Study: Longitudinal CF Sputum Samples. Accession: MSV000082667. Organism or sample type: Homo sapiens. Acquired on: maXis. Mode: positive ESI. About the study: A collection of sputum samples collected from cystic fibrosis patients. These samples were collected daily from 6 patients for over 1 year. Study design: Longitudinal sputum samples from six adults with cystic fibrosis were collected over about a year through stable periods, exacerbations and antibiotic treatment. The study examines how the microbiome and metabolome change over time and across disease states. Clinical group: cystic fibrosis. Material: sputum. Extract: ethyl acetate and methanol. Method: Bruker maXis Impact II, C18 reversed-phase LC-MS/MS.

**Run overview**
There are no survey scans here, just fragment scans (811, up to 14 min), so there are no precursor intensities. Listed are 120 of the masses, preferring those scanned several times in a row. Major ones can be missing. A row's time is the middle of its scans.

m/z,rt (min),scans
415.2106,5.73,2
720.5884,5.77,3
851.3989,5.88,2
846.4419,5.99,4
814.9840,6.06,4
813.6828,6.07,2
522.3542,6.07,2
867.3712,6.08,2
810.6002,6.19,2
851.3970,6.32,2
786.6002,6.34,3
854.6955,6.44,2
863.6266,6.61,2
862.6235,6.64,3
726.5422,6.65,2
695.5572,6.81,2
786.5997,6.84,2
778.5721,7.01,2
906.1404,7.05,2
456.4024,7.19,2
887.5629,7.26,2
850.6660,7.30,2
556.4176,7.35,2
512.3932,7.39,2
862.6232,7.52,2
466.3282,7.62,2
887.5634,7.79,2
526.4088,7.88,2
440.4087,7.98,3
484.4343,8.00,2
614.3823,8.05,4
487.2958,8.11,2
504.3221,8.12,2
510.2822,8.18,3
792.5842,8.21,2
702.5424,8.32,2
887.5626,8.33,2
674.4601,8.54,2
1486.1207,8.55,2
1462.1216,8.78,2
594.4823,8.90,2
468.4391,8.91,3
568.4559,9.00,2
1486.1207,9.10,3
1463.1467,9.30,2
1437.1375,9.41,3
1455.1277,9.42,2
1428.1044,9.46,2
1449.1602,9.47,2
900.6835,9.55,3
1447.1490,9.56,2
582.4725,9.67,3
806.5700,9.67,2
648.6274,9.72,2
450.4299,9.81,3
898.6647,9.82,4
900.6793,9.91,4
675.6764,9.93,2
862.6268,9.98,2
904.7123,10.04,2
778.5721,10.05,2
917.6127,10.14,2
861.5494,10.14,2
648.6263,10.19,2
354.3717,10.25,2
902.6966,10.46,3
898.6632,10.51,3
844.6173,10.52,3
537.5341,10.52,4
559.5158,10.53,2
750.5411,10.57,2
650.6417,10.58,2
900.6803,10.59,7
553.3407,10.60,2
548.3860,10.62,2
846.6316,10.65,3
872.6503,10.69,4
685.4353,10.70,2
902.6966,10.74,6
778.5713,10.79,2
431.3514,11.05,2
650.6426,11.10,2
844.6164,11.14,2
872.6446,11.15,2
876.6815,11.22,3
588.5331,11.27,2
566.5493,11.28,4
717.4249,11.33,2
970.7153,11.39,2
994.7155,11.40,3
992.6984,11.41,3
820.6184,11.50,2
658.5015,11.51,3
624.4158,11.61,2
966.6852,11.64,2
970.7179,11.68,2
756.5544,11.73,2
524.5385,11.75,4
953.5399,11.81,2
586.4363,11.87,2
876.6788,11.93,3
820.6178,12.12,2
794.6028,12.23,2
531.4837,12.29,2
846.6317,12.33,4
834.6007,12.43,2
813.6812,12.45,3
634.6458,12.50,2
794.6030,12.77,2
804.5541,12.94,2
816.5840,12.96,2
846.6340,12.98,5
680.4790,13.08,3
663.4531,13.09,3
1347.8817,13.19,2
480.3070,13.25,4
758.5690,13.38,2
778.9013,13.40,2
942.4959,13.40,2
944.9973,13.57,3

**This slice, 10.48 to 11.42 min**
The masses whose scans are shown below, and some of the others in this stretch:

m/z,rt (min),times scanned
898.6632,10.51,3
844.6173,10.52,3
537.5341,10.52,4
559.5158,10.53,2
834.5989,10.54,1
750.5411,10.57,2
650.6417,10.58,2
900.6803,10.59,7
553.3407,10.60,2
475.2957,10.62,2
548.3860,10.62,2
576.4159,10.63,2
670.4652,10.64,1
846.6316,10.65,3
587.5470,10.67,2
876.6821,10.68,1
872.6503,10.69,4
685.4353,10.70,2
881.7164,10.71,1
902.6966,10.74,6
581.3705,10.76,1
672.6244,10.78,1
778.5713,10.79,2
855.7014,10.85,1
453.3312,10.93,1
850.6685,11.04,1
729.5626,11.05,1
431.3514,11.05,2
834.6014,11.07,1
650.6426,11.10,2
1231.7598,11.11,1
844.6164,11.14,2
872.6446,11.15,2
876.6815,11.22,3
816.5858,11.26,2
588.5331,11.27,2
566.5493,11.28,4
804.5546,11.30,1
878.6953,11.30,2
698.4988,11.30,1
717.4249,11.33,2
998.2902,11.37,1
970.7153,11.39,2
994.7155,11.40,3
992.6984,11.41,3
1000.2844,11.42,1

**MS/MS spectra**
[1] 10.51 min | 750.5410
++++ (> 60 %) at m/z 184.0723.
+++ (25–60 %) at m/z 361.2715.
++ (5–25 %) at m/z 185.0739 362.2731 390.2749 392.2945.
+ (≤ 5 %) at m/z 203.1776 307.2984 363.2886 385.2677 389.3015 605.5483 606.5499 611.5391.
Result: Ion formula C43H77NO7P+; adduct and structure open.
Peak assignments: m/z 361.2715 C23H37O3+

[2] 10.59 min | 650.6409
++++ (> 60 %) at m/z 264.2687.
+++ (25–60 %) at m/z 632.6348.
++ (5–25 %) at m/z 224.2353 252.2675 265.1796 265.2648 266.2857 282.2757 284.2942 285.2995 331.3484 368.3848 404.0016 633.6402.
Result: [M+H]+ of Cer 18:1;O2/24:0, C42H83NO3 (rule-based lipid annotation).
Peak assignments: m/z 224.2353 C15H30N+; m/z 252.2675 C17H34N+; m/z 264.2687 C18H34N+; m/z 266.2857 C18H36N+; m/z 284.2942 C18H38NO+; m/z 368.3848 C24H50NO+; m/z 632.6348 C42H82NO2+ (loss of H2O)

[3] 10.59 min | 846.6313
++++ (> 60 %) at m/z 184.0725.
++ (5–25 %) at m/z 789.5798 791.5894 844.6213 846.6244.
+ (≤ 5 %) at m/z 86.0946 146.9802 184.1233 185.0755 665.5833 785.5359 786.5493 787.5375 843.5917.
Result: Ion C50H89NO7P+, likely [M+H]+ of C50H88NO7P; structure open. A better scan would help confirm this.
Peak assignments: m/z 789.5798 C47H82O7P+ (loss of C3H7N); m/z 791.5894 C47H84O7P+ (loss of C3H5N)

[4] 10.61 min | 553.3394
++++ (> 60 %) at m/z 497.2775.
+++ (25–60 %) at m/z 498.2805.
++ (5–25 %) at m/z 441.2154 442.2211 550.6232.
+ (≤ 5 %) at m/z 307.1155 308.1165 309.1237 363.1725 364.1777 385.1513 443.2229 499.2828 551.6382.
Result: Ion C32H51NaO4P+, likely [M+Na]+ of C32H51O4P; structure open. Another ion of the same compound would help confirm this.
Peak assignments: m/z 441.2154 C24H35NaO4P+ (loss of C8H16); m/z 497.2775 C28H43NaO4P+ (loss of C4H8)

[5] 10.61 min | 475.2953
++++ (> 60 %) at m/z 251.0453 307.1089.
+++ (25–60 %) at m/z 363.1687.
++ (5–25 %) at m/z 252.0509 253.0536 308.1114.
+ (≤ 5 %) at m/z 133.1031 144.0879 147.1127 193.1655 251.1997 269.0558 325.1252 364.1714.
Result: Ion C28H44O4P+, likely [M+H]+ of C28H43O4P; structure open.
Peak assignments: m/z 251.0453 C12H12O4P+; m/z 307.1089 C16H20O4P+ (loss of C12H24); m/z 363.1687 C20H28O4P+ (loss of C8H16)

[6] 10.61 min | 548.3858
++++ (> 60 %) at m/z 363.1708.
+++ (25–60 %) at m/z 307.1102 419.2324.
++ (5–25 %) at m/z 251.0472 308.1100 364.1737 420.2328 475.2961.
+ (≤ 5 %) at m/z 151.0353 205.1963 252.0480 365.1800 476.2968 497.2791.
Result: Elutes with scan 4, and together they fit one molecule, C32H51O4P, as [M+Na]+ there and [M+NH4]+ here. That would make the ion C32H55NO4P+.
Peak assignments: m/z 307.1102 C16H20O4P+; m/z 363.1708 C20H28O4P+ (loss of C12H27N); m/z 419.2324 C24H36O4P+ (loss of C8H19N); m/z 475.2961 C28H44O4P+ (loss of C4H11N)
Chance of each structure for C32H51O4P [M+NH4]+: CCCCOP(=O)(Oc1ccc(C(C)(C)C)cc1C(C)(C)C)Oc1ccc(C(C)(C)C)cc1C(C)(C)C (in silico) 13%; none of these 87%

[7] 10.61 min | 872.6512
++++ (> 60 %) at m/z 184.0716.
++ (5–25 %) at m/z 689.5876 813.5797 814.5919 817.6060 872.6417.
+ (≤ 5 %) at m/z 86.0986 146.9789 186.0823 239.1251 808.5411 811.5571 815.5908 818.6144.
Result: Best ion formula, uncertain: C52H91NO7P+. A better scan would help confirm this.
Peak assignments: m/z 813.5797 C49H82O7P+ (loss of C3H9N); m/z 817.6060 C49H86O7P+ (loss of C3H5N); m/z 872.6417 C52H91NO7P+ (precursor)

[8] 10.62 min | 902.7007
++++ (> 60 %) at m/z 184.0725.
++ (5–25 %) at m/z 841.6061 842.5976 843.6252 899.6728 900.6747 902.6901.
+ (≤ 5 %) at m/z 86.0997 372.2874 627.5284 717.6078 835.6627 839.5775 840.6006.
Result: Best ion formula, uncertain: C54H97NO7P+.
Peak assignments: m/z 717.6078 C42H86O6P+ (loss of C12H11NO); m/z 843.6252 C51H88O7P+ (loss of C3H9N); m/z 902.6901 C54H97NO7P+ (precursor)

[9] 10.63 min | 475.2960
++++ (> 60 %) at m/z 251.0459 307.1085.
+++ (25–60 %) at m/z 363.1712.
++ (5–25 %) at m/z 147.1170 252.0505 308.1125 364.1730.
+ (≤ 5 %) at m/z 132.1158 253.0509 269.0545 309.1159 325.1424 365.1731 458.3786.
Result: Ion C28H44O4P+, likely [M+H]+ of C28H43O4P; structure open. Likely class: Organic phosphoric acids and derivatives.
Peak assignments: m/z 147.1170 C11H15+; m/z 251.0459 C12H12O4P+; m/z 307.1085 C16H20O4P+ (loss of C12H24); m/z 363.1712 C20H28O4P+ (loss of C8H16)

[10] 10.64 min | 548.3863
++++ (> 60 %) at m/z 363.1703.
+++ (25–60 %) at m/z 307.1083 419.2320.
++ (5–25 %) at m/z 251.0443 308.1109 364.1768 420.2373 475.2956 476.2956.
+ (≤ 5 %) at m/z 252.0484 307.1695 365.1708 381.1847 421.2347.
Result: Appears at about the same time as scan 4, and together they fit one molecule, C32H51O4P, as [M+Na]+ there and [M+NH4]+ here. The ion is then C32H55NO4P+.
Peak assignments: m/z 251.0443 C12H12O4P+; m/z 307.1083 C16H20O4P+; m/z 363.1703 C20H28O4P+ (loss of C12H27N); m/z 419.2320 C24H36O4P+ (loss of C8H19N); m/z 475.2956 C28H44O4P+ (loss of C4H11N); m/z 476.2956 C27H43NO4P+ (loss of C5H12)
Chance of each structure for C32H51O4P [M+NH4]+: CCCCOP(=O)(Oc1ccc(C(C)(C)C)cc1C(C)(C)C)Oc1ccc(C(C)(C)C)cc1C(C)(C)C (in silico) 13%; none of these 87%

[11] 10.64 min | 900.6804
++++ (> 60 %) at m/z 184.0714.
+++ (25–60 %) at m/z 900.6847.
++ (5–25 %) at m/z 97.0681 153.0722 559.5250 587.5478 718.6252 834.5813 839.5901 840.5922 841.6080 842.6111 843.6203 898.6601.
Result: Tentatively the lipid PC O-46:8 (C54H94NO7P, [M+H]+). A better scan would help confirm this.
Peak assignments: m/z 587.5478 C36H76O3P+; m/z 841.6080 C51H86O7P+ (loss of C3H9N); m/z 842.6111 C50H85NO7P+ (loss of C4H10); m/z 843.6203 C51H88O7P+ (loss of C3H7N); m/z 900.6847 C54H95NO7P+ (precursor)

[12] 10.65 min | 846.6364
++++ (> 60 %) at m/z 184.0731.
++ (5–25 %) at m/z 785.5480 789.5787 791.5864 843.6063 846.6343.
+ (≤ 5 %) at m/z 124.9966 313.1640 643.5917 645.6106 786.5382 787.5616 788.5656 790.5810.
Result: Tentatively the lipid PC O-42:7 (C50H88NO7P, [M+H]+). A better scan would help confirm this.
Peak assignments: m/z 789.5787 C47H82O7P+ (loss of C3H7N); m/z 791.5864 C47H84O7P+ (loss of C3H5N); m/z 846.6343 C50H89NO7P+ (precursor)

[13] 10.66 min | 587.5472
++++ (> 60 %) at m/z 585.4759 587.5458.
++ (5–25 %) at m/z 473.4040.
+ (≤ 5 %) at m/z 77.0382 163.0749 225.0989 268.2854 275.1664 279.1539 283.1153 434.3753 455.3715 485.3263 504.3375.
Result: Ion formula C36H72N2NaO2+; adduct and structure open. Another ion of the same compound would help confirm this.

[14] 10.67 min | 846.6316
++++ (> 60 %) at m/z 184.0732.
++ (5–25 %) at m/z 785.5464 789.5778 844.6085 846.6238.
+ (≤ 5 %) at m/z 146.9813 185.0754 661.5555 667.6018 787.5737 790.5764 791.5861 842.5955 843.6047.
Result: Probably PC O-42:7, C50H88NO7P, as [M+H]+. A better scan would help confirm this.
Peak assignments: m/z 789.5778 C47H82O7P+ (loss of C3H7N); m/z 790.5764 C46H81NO7P+ (loss of C4H8)

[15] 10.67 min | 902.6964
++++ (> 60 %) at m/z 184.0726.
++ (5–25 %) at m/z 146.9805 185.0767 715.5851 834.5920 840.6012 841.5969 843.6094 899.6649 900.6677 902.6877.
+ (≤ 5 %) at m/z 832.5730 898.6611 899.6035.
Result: Ion C54H97NO7P+, likely [M+H]+ of C54H96NO7P; structure open. A better scan would help confirm this.

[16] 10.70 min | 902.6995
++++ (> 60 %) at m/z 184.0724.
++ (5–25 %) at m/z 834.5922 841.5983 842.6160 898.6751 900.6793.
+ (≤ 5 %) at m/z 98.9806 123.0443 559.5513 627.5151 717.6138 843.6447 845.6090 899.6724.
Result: Best ion formula, uncertain: C54H97NO7P+.
Peak assignments: m/z 123.0443 C7H7O2+

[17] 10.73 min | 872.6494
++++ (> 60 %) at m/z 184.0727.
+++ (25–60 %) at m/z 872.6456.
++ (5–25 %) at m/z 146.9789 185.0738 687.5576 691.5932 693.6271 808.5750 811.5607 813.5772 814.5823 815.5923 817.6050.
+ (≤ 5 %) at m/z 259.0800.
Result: Best ion formula, uncertain: C52H91NO7P+. A better scan would help confirm this.
Peak assignments: m/z 813.5772 C49H82O7P+ (loss of C3H9N); m/z 815.5923 C49H84O7P+ (loss of C3H7N); m/z 817.6050 C49H86O7P+ (loss of C3H5N)

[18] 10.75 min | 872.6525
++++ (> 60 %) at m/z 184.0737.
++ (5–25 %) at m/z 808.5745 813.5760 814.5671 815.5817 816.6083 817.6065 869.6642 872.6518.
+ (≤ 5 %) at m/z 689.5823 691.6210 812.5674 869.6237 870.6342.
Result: Best ion formula, uncertain: C52H91NO7P+.
Peak assignments: m/z 813.5760 C49H82O7P+ (loss of C3H9N); m/z 814.5671 C48H81NO7P+ (loss of C4H10); m/z 817.6065 C49H86O7P+ (loss of C3H5N); m/z 872.6518 C52H91NO7P+ (precursor)

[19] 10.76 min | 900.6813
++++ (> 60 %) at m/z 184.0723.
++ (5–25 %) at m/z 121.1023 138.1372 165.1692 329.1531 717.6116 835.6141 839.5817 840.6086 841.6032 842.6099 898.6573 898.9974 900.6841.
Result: Tentatively the lipid PC O-46:8 (C54H94NO7P, [M+H]+). A better scan would help confirm this.
Peak assignments: m/z 121.1023 C9H13+; m/z 841.6032 C51H86O7P+ (loss of C3H9N); m/z 842.6099 C50H85NO7P+ (loss of C4H10); m/z 900.6841 C54H95NO7P+ (precursor)

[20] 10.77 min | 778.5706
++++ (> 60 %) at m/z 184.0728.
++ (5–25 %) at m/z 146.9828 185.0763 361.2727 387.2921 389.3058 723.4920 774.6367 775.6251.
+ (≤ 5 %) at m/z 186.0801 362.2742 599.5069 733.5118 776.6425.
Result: Ion C45H81NO7P+, likely [M+H]+ of C45H80NO7P; structure open. Likely class: Glycerophospholipids.
Peak assignments: m/z 146.9828 C4H4O4P+; m/z 361.2727 C23H37O3+; m/z 389.3058 C25H41O3+; m/z 733.5118 C43H74O7P+ (loss of C2H7N)

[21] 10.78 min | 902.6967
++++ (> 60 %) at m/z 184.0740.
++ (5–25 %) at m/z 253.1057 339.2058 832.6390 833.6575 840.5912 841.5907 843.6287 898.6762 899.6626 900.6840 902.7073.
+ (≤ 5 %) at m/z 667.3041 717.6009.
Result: Tentatively the lipid PC O-46:7 (C54H96NO7P, [M+H]+).
Peak assignments: m/z 339.2058 C19H32O3P+; m/z 832.6390 C53H87NO4P+; m/z 843.6287 C51H88O7P+ (loss of C3H9N); m/z 902.7073 C54H97NO7P+ (precursor)

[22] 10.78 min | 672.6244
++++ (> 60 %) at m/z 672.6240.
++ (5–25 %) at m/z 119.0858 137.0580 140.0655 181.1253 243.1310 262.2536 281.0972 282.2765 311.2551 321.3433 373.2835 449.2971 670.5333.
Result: Ion formula C42H83NNaO3+; adduct and structure open. Another ion of the same compound would help confirm this.

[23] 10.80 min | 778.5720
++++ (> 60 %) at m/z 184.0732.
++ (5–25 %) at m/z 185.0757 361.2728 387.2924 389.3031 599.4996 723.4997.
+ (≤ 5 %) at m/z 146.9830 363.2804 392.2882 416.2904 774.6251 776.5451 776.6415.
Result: Ion C45H81NO7P+, likely [M+H]+ of C45H80NO7P; structure open.
Peak assignments: m/z 146.9830 C4H4O4P+; m/z 361.2728 C23H37O3+; m/z 389.3031 C25H41O3+; m/z 599.4996 C39H67O4+ (loss of C6H14NO3P)

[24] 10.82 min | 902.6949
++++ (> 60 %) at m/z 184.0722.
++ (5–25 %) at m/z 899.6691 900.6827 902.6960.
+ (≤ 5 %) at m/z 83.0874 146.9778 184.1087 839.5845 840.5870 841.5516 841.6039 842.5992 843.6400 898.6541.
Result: Ion C54H97NO7P+, likely [M+H]+ of C54H96NO7P; structure open.

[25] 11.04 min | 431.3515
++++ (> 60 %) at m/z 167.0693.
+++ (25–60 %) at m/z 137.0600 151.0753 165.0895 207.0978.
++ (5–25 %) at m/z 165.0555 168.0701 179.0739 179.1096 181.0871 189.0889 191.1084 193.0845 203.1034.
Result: Best ion formula, uncertain: C28H47O3+.
Peak assignments: m/z 137.0600 C8H9O2+; m/z 151.0753 C9H11O2+; m/z 165.0555 C9H9O3+; m/z 165.0895 C10H13O2+; m/z 167.0693 C9H11O3+; m/z 181.0871 C10H13O3+; m/z 189.0889 C12H13O2+; m/z 193.0845 C11H13O3+
Chance of each structure for C28H46O3 [M+H]+: CC1=C(C)C2=C(CCC(C)(CCCC(C)CCCC(C)CCCC(C)C)O2)C(=O)C1=O 11%; CC(=CCC1=C(O)C(C)=C(C)C(=O)C1=O)CCCC(C)CCCC(C)CCCC(C)C 6%; Cc1c(O)cc2c(c1C)OC(C)(CCCC(C)CCCC(C)CCCC(C)C)CC2=O 5%; Cc1c(O)cc2c(c1C=O)OC(C)(CCCC(C)CCCC(C)CCCC(C)C)CC2 3%; none of these 75%

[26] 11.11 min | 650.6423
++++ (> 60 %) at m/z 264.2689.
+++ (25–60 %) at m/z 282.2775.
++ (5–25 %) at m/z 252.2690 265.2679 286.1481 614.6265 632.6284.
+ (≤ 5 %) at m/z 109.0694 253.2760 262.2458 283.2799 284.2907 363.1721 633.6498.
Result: Level 3: Cer 18:1;O2/24:0 | C42H83NO3 | [M+H]+.
Peak assignments: m/z 252.2690 C17H34N+; m/z 264.2689 C18H34N+; m/z 282.2775 C18H36NO+; m/z 614.6265 C42H80NO+ (loss of 2 H2O); m/z 632.6284 C42H82NO2+ (loss of H2O)

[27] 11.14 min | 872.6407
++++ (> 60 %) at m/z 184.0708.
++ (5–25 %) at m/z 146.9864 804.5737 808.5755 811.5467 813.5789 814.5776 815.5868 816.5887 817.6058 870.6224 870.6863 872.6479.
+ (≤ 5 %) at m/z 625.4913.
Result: Best ion formula, uncertain: C50H92NNaO7P+. Another ion of the same compound would help confirm this.
Peak assignments: m/z 813.5789 C47H83NaO7P+ (loss of C3H9N); m/z 814.5776 C46H82NNaO7P+ (loss of C4H10); m/z 815.5868 C47H85NaO7P+ (loss of C3H7N); m/z 872.6479 C50H92NNaO7P+ (precursor)

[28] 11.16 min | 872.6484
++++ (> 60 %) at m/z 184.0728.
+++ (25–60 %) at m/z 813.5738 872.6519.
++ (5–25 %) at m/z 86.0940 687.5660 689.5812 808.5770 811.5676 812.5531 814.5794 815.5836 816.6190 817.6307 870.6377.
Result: Best ion formula, uncertain: C50H92NNaO7P+. Another ion of the same compound would help confirm this.
Peak assignments: m/z 813.5738 C47H83NaO7P+ (loss of C3H9N); m/z 872.6519 C50H92NNaO7P+ (precursor)

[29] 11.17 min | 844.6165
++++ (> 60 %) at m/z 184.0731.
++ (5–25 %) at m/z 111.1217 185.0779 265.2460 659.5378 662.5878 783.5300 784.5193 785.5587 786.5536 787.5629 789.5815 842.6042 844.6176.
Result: Ion C50H87NO7P+, likely [M+H]+ of C50H86NO7P; structure open. A better scan would help confirm this.
Peak assignments: m/z 787.5629 C47H80O7P+ (loss of C3H7N); m/z 789.5815 C47H82O7P+ (loss of C3H5N); m/z 844.6176 C50H87NO7P+ (precursor)

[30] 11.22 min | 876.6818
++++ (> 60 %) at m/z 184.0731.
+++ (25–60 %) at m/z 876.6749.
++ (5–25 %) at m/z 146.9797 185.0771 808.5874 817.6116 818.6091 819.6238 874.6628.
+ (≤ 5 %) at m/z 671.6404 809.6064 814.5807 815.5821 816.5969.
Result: Probably PC O-44:6, C52H94NO7P, as [M+H]+.
Peak assignments: m/z 817.6116 C49H86O7P+ (loss of C3H9N); m/z 818.6091 C48H85NO7P+ (loss of C4H10); m/z 819.6238 C49H88O7P+ (loss of C3H7N); m/z 876.6749 C52H95NO7P+ (precursor)

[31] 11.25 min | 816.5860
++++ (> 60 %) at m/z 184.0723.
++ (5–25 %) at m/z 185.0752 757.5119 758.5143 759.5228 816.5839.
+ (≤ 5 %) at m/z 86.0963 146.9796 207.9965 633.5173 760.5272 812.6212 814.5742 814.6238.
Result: Best ion formula, uncertain: C46H84NNaO7P+. Likely class: Glycerophospholipids.
Peak assignments: m/z 207.9965 C3H8NNaO6P+; m/z 757.5119 C43H75NaO7P+ (loss of C3H9N); m/z 759.5228 C43H77NaO7P+ (loss of C3H7N); m/z 816.5839 C46H84NNaO7P+ (precursor)

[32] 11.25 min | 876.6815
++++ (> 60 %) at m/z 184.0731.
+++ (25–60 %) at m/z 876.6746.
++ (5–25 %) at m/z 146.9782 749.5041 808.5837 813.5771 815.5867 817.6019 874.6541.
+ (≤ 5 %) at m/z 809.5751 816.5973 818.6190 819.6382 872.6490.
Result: Probably PC O-44:6, C52H94NO7P, as [M+H]+.
Peak assignments: m/z 817.6019 C49H86O7P+ (loss of C3H9N); m/z 876.6746 C52H95NO7P+ (precursor)

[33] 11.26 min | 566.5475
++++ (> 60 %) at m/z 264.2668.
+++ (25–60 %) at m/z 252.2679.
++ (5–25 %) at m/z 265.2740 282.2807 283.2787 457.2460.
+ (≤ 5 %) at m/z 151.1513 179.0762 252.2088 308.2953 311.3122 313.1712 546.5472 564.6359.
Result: Level 3: Cer 18:1;O2/18:0 | C36H71NO3 | [M+H]+.
Peak assignments: m/z 252.2679 C17H34N+; m/z 264.2668 C18H34N+; m/z 282.2807 C18H36NO+

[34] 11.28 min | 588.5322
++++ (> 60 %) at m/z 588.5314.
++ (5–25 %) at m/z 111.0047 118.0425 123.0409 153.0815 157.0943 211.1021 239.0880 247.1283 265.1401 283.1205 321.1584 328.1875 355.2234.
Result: Elutes with scan 33, and together they fit one molecule, C36H71NO3, as [M+H]+ there and [M+Na]+ here. So this ion is probably C36H71NNaO3+.

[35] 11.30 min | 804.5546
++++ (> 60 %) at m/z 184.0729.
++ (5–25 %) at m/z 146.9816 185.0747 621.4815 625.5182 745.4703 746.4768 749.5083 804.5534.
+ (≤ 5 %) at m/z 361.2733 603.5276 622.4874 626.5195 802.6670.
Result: [M+H]+ of PC 38:7, C46H78NO8P.
Peak assignments: m/z 746.4768 C42H69NO8P+ (loss of C4H10); m/z 749.5083 C43H74O8P+ (loss of C3H5N); m/z 804.5534 C46H79NO8P+ (precursor)

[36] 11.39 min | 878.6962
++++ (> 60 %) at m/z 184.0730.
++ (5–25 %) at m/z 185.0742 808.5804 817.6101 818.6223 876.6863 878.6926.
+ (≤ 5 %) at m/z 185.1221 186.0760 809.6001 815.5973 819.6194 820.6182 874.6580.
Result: Ion C52H97NO7P+, likely [M+H]+ of C52H96NO7P; structure open.
Peak assignments: m/z 820.6182 C48H87NO7P+ (loss of C4H10); m/z 878.6926 C52H97NO7P+ (precursor)

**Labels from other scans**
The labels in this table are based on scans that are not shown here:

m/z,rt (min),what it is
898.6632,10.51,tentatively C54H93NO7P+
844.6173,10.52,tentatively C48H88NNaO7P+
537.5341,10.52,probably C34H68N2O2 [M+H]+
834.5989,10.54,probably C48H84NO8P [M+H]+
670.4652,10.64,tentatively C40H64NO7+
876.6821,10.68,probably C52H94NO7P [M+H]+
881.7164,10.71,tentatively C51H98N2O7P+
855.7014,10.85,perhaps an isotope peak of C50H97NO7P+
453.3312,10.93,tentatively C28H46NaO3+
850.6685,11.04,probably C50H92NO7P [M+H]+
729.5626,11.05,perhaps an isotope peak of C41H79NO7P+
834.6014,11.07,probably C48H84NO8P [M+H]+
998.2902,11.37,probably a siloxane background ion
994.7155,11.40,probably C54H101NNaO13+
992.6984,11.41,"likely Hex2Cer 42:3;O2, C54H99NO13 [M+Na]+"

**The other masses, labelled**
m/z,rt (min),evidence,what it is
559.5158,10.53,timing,probably [M+Na]+ of the molecule that gives 537.5341 (C34H68N2O2)
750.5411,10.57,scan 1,C43H77NO7P+
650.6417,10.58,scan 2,"Cer 18:1;O2/24:0, C42H83NO3 [M+H]+"
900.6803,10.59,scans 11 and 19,"tentatively PC O-46:8, C54H94NO7P [M+H]+"
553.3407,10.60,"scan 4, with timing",probably [M+Na]+ of the molecule that gives 548.3860 (C32H51O4P)
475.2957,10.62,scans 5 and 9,probably C28H43O4P [M+H]+
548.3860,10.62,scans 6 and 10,probably C32H51O4P [M+NH4]+
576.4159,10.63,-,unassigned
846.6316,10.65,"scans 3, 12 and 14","likely PC O-42:7, C50H88NO7P [M+H]+"
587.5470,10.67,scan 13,probably C36H72N2NaO2+
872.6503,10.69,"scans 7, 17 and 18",tentatively C52H91NO7P+
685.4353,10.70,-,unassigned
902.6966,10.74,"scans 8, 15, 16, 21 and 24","tentatively PC O-46:7, C54H96NO7P [M+H]+"
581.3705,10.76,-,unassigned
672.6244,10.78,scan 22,probably C42H83NNaO3+
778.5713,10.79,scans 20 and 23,probably C45H80NO7P [M+H]+
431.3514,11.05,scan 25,tentatively C28H47O3+
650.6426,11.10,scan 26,"Cer 18:1;O2/24:0, C42H83NO3 [M+H]+"
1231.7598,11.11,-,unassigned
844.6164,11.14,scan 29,probably C50H86NO7P [M+H]+
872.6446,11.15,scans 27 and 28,tentatively C50H92NNaO7P+
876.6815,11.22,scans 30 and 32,"likely PC O-44:6, C52H94NO7P [M+H]+"
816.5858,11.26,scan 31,tentatively C46H84NNaO7P+
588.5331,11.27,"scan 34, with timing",probably [M+Na]+ of the molecule that gives 566.5493 (Cer 18:1;O2/18:0)
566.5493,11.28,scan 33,"Cer 18:1;O2/18:0, C36H71NO3 [M+H]+"
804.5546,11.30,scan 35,"PC 38:7, C46H78NO8P [M+H]+"
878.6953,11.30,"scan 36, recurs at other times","probably C52H96NO7P [M+H]+ (perhaps background, or a peak's tail)"
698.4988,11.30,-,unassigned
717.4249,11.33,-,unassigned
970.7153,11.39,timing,probably [M+H]+ of the molecule that gives 992.6984 (likely Hex2Cer 42:3;O2)
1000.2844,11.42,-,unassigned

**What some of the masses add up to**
- At 10.52 min, 2 masses probably come from one molecule, C34H68N2O2: 537.5341 [M+H]+ and 559.5158 [M+Na]+.
- At 10.62 min, 2 masses probably come from one molecule, C32H51O4P: 548.3860 [M+NH4]+ and 553.3407 [M+Na]+.
- At 11.28 min, 2 masses probably come from one molecule, Cer 18:1;O2/18:0 (C36H71NO3): 566.5493 [M+H]+ and 588.5331 [M+Na]+.
- At 11.41 min, 2 masses probably come from one molecule, likely Hex2Cer 42:3;O2 (C54H99NO13): 992.6984 [M+Na]+ and 970.7153 [M+H]+.